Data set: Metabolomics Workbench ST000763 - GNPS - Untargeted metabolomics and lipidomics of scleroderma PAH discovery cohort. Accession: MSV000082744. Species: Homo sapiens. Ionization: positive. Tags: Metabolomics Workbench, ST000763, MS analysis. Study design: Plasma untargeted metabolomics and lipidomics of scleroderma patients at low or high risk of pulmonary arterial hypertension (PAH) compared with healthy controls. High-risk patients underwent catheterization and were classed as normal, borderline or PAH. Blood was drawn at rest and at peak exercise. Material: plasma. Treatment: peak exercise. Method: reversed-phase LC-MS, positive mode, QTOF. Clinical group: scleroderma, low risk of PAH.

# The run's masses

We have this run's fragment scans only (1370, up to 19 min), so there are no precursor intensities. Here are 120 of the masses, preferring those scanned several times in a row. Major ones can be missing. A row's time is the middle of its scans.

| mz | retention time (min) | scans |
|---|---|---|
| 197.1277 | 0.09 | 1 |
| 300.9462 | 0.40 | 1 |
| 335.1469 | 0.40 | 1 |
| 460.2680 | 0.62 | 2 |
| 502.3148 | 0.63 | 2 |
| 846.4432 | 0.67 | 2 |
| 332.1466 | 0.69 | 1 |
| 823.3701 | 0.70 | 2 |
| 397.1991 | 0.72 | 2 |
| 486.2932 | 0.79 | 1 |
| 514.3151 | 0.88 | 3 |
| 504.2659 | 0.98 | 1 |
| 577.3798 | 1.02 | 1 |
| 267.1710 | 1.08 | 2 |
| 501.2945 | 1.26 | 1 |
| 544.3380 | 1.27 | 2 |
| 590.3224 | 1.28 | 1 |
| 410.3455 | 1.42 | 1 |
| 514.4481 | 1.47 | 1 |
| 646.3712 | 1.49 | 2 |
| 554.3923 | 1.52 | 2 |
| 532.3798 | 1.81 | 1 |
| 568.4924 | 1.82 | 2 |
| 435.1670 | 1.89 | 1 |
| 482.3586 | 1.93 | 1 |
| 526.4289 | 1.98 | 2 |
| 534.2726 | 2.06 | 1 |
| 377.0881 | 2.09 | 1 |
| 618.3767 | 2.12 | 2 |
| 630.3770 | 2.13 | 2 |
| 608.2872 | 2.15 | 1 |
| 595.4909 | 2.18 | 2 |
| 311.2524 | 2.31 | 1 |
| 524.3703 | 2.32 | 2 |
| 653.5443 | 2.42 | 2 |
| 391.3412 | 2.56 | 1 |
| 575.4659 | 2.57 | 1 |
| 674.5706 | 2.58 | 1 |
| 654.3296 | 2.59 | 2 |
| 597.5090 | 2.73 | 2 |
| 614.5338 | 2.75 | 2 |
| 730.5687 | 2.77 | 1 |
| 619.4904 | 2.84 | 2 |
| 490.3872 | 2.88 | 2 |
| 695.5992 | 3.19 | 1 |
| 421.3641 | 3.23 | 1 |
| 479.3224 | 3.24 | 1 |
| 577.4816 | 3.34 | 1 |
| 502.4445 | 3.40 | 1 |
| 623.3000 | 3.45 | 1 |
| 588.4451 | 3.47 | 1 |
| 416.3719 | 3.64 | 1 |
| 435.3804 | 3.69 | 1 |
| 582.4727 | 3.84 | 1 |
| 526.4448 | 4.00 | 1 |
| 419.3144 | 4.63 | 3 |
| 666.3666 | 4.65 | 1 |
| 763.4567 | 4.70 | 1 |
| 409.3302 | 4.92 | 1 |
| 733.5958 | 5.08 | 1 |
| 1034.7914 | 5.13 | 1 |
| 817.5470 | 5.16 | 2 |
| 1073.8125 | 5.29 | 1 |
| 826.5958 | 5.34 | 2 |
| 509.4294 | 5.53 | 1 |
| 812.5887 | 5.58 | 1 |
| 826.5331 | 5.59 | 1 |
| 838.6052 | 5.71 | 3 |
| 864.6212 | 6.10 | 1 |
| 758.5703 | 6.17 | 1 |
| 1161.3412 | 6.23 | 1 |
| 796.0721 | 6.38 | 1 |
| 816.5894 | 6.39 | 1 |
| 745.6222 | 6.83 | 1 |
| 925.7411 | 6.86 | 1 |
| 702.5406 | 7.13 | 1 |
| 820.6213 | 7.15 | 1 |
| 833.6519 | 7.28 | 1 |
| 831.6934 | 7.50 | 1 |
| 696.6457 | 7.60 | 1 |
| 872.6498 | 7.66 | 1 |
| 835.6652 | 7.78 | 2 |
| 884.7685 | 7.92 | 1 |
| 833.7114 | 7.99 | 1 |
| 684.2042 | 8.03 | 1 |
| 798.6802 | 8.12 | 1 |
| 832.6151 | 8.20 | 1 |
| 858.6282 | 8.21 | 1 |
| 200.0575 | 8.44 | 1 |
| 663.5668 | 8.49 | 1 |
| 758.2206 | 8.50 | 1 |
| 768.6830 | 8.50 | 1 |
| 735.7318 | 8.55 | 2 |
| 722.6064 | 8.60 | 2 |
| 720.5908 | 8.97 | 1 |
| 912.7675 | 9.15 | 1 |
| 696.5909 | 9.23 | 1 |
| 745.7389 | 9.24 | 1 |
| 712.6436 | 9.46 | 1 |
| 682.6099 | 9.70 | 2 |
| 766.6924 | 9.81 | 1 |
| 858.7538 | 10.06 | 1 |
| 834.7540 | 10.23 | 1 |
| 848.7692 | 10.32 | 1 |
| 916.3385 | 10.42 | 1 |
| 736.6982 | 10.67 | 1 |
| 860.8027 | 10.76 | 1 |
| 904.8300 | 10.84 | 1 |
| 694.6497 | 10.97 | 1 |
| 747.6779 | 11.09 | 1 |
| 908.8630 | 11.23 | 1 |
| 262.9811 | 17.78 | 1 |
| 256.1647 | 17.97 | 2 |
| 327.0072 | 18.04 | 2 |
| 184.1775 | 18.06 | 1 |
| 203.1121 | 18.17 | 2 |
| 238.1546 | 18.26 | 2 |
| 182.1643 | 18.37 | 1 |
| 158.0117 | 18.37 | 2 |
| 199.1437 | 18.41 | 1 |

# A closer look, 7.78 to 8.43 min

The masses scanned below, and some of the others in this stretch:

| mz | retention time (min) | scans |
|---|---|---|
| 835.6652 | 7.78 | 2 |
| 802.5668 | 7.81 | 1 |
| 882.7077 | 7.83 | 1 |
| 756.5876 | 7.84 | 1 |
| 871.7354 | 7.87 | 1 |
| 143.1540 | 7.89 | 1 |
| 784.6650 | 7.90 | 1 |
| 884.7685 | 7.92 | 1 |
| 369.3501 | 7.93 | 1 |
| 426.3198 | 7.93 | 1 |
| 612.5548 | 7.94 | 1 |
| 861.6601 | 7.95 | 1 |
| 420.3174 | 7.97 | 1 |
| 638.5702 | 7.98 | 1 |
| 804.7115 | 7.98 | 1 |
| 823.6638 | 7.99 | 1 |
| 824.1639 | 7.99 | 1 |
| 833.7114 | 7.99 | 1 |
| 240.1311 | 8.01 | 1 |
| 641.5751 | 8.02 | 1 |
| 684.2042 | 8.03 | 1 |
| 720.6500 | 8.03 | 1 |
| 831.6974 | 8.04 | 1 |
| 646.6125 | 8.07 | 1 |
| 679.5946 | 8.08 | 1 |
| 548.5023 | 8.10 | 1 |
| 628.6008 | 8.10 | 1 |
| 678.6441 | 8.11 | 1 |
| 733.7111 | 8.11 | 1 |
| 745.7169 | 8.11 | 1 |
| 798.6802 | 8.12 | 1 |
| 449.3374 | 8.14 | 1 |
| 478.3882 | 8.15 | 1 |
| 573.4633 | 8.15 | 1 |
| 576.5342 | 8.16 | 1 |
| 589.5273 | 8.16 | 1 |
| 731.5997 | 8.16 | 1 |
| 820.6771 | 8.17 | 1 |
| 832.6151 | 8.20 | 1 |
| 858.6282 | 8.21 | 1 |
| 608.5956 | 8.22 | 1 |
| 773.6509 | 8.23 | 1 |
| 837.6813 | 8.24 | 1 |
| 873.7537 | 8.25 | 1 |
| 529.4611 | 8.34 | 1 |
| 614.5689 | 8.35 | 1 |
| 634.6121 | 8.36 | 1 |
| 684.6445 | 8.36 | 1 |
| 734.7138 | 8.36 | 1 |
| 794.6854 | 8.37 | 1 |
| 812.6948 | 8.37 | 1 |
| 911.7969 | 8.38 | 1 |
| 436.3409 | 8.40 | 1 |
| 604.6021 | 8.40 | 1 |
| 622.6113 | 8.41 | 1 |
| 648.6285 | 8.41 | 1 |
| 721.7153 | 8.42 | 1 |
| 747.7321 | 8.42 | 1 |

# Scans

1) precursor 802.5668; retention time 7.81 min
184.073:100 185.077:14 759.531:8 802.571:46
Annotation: Tentative composition C45H82NNaO7P+. Another ion of the same compound would help confirm this.
Fragment ions: m/z 802.571 C45H82NNaO7P+ (precursor) | m/z 759.531 C43H77NaO7P+ (C2H5N lost)

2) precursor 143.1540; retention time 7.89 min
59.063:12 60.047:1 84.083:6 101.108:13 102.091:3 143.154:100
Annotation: Tentative composition C8H19N2+. This scan alone may not settle the call.

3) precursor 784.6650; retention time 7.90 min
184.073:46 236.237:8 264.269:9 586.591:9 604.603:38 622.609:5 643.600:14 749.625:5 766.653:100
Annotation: Neutral losses: H2O to 766.653, C6H12O6 to 604.603.

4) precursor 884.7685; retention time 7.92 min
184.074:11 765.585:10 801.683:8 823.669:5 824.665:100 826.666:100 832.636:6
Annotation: Tentative composition C56H102NO6+. Much of the strong signal is not assigned to this ion.

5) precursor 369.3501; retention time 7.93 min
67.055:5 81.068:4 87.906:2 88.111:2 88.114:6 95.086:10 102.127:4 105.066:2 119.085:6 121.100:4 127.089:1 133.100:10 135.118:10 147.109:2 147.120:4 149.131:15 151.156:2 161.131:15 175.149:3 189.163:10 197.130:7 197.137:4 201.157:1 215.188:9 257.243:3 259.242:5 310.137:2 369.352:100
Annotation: Composition C27H45+; not identified further.

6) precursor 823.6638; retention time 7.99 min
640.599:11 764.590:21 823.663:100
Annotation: [M+Na]+ of SM 41:1;O2, C46H93N2O6P.
Fragment ions: m/z 823.663 C46H93N2NaO6P+ (precursor) | m/z 764.590 C43H84NNaO6P+ (C3H9N lost)

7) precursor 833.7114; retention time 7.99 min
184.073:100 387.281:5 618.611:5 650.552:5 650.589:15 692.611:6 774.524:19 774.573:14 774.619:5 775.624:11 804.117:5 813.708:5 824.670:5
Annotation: C47H98N2O7P+; most likely C47H97N2O7P as [M+H]+. No structure assigned. This scan alone may not settle the call.
Fragment ions: m/z 650.552 C36H77NO6P+ | m/z 184.073 C5H15NO4P+

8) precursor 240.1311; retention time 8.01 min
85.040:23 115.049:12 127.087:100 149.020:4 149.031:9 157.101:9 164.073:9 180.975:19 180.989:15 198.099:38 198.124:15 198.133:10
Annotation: Small ions: 127.087 C6H11N2O+, 85.040 C3H5N2O+.

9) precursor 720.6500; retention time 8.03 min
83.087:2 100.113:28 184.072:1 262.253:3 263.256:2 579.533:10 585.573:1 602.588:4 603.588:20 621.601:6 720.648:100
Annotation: C45H86NO5+; most likely C45H85NO5 as [M+H]+. No structure assigned.
Fragment ions: m/z 720.648 C45H86NO5+ (precursor) | m/z 603.588 C44H75+ | m/z 602.588 C40H76NO2+ | m/z 579.533 C37H71O4+ | m/z 262.253 C18H32N+ | m/z 100.113 C6H14N+
Ranked candidates for C45H85NO5 [M+H]+: CCCCCCCCC=CCCCCCCCC(=O)OCC(COCCN(CC)CC)OC(=O)CCCCCCCC=CCCCCCCCC, p=0.25 | other, p=0.75

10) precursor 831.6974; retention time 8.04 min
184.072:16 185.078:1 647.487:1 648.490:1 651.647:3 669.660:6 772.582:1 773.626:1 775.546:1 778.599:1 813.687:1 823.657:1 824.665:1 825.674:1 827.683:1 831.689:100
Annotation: Tentatively the lipid SM 42:1;O3 (C47H95N2O7P, [M+H]+). This scan alone may not settle the call.
Fragment ions: m/z 831.689 C47H96N2O7P+ (precursor) | m/z 813.687 C47H94N2O6P+ (H2O lost) | m/z 651.647 C46H83O+ | m/z 184.072 C5H15NO4P+

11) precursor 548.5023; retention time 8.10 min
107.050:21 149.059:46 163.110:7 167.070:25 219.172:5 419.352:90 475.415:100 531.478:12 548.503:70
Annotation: Likely Irganox 1076, CCCCCCCCCCCCCCCCCCOC(=O)CCc1cc(C(C)(C)C)c(O)c(C(C)(C)C)c1 or a close isomer (C35H62O3, [M+NH4]+). Class: Fatty Acyls.
Fragment ions: m/z 548.503 C35H66NO3+ (precursor) | m/z 531.478 C35H63O3+ (NH3 lost) | m/z 475.415 C31H55O3+ (C4H11N lost) | m/z 419.352 C27H47O3+ | m/z 167.070 C9H11O3+ | m/z 149.059 C9H9O2+ | m/z 107.050 C7H7O+
Ranked candidates for C35H62O3 [M+NH4]+: Irganox 1076, CCCCCCCCCCCCCCCCCCOC(=O)CCc1cc(C(C)(C)C)c(O)c(C(C)(C)C)c1, p=0.39 | octadecyl 3-(2,3-ditert-butyl-4-hydroxyphenyl)propanoate, CCCCCCCCCCCCCCCCCCOC(=O)CCc1ccc(O)c(C(C)(C)C)c1C(C)(C)C, p=0.03 | other, p=0.58

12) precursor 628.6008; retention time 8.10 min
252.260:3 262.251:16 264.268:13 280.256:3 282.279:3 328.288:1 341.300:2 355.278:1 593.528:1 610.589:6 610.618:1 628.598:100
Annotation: Composition C42H78NO2+; not identified further. This scan alone may not settle the call.

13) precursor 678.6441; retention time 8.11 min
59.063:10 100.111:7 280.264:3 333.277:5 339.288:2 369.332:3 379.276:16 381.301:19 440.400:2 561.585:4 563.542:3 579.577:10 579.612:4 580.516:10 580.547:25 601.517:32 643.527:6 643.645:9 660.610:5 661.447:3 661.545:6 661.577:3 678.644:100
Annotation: Reads as inorganic or metal-containing ion. This scan alone may not settle the call.

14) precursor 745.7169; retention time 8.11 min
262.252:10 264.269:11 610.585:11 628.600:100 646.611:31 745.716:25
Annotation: Formula candidates: C48H93N2O3+, score 0.70. If right, neutral C48H92N2O3, [M+H]+. Assuming C48H93N2O3+: fragments: 646.611 C42H80NO3+, 628.600 C42H78NO2+, 264.269 C18H34N+, 262.252 C18H32N+.

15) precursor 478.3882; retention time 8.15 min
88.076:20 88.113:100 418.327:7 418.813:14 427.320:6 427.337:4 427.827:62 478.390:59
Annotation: Tentative composition C29H52NO4+. This scan alone may not settle the call.
Fragment ions: m/z 478.390 C29H52NO4+ (precursor) | m/z 88.113 C5H14N+ | m/z 88.076 C4H10NO+

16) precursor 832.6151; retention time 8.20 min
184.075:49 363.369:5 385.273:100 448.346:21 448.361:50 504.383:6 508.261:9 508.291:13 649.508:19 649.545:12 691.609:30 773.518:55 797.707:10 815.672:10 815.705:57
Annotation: Tentative composition C49H87NO7P+. This scan alone may not settle the call.

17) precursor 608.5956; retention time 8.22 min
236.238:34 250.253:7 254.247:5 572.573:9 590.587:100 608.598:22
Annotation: Tentatively the lipid Cer 39:1;O2 (C39H77NO3, [M+H]+).
Fragment ions: m/z 608.598 C39H78NO3+ (precursor) | m/z 590.587 C39H76NO2+ (H2O lost) | m/z 254.247 C16H32NO+ | m/z 250.253 C17H32N+ | m/z 236.238 C16H30N+

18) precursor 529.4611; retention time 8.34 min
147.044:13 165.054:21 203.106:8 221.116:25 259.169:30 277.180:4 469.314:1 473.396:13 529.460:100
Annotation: [M+H]+ of C35H60O3; a weak lead is CCCCCCCCCCCCCCCCCCOC(=O)C=Cc1cc(C(C)(C)C)c(O)c(C(C)(C)C)c1 or something close to it.
Fragment ions: m/z 529.460 C35H61O3+ (precursor) | m/z 277.180 C17H25O3+ | m/z 259.169 C17H23O2+ | m/z 221.116 C13H17O3+ | m/z 203.106 C13H15O2+ | m/z 165.054 C9H9O3+ | m/z 147.044 C9H7O2+

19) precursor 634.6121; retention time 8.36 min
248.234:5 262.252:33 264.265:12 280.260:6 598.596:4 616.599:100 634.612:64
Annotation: Formula candidates: C41H80NO3+, score 0.96. If right, neutral C41H79NO3, [M+H]+. Assuming C41H80NO3+: assigned product ions: 616.599 C41H78NO2+, 262.252 C18H32N+.

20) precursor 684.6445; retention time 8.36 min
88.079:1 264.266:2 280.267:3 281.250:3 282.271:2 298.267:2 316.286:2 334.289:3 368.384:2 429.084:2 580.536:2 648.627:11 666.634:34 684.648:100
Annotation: Tentative composition C42H86NO5+. This scan alone may not settle the call.

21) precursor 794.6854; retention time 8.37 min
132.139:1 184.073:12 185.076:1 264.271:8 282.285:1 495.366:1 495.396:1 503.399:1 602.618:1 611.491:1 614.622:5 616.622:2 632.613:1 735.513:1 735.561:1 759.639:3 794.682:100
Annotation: Neutral losses: C6H12O6 to 614.622. Small ions: 132.139 C7H18NO+.

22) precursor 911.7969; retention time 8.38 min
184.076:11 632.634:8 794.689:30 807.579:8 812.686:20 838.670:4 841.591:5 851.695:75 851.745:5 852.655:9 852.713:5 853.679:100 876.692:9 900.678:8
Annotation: Tentative composition C54H107N2O8+.

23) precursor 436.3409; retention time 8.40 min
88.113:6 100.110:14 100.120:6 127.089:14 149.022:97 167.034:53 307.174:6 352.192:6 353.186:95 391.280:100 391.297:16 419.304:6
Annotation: Composition C26H46NO4+; not identified further. This scan alone may not settle the call.

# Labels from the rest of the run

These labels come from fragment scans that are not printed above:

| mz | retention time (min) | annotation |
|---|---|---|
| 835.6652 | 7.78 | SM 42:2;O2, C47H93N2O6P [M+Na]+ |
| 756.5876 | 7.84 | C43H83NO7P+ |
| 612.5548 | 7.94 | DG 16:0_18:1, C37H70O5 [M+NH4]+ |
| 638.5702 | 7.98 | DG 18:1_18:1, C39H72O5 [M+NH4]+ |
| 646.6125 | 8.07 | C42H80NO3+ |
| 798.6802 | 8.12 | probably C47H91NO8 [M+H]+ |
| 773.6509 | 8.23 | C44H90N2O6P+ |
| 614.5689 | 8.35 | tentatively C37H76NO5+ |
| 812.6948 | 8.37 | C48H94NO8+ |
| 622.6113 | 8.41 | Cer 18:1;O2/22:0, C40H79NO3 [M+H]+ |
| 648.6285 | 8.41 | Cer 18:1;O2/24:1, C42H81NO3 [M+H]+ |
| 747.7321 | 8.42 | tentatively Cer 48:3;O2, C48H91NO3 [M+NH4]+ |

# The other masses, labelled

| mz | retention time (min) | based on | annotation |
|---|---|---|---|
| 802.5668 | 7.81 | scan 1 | tentatively C45H82NNaO7P+ |
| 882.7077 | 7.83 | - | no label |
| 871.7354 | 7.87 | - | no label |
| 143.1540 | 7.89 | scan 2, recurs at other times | tentatively C8H19N2+ (perhaps background, or a peak's tail) |
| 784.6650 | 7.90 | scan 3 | no label |
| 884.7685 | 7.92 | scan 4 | tentatively C56H102NO6+ (the spectrum may be mixed) |
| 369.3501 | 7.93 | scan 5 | probably C27H45+ |
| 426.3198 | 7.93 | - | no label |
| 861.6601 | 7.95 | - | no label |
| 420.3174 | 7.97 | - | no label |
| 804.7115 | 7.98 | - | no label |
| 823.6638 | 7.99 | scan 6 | SM 41:1;O2, C46H93N2O6P [M+Na]+ |
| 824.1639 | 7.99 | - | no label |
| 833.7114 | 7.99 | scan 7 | probably C47H97N2O7P [M+H]+ |
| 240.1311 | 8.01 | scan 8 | no label |
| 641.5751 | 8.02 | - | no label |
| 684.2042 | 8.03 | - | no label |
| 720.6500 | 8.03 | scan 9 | probably C45H85NO5 [M+H]+ |
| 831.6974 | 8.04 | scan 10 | tentatively SM 42:1;O3, C47H95N2O7P [M+H]+ |
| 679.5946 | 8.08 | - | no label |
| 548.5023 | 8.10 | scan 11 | likely Irganox 1076 or an isomer, C35H62O3 [M+NH4]+, usually a lab contaminant |
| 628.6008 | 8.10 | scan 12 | probably C42H78NO2+ |
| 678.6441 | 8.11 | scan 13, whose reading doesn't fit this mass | no label |
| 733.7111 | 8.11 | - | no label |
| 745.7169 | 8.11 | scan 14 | no label |
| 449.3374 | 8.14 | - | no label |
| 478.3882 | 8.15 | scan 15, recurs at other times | tentatively C29H52NO4+ (perhaps background, or a peak's tail) |
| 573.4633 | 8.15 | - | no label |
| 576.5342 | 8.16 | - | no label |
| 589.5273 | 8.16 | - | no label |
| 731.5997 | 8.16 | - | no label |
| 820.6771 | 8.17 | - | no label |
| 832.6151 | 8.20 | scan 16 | tentatively C49H87NO7P+ |
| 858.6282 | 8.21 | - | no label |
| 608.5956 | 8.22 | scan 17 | tentatively Cer 39:1;O2, C39H77NO3 [M+H]+ |
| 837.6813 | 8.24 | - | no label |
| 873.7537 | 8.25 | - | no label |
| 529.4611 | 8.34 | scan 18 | tentatively CCCCCCCCCCCCCCCCCCOC(=O)C=Cc1cc(C(C)(C)C)c(O)c(C(C)(C)C)c1 or an isomer, C35H60O3 [M+H]+, usually a lab contaminant |
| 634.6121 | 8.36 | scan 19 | no label |
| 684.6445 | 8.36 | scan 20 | tentatively C42H86NO5+ |
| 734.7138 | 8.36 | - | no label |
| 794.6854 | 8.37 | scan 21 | no label |
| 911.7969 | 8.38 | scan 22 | tentatively C54H107N2O8+ |
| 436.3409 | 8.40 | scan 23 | probably C26H46NO4+ |
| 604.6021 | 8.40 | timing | probably [M+H-H2O]+ of the molecule that gives 622.6113 (Cer 18:1;O2/22:0) |
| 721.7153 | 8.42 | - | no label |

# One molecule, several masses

- At 8.41 min, 2 masses probably come from one molecule, Cer 18:1;O2/22:0 (C40H79NO3): 622.6113 [M+H]+ and 604.6021 [M+H-H2O]+.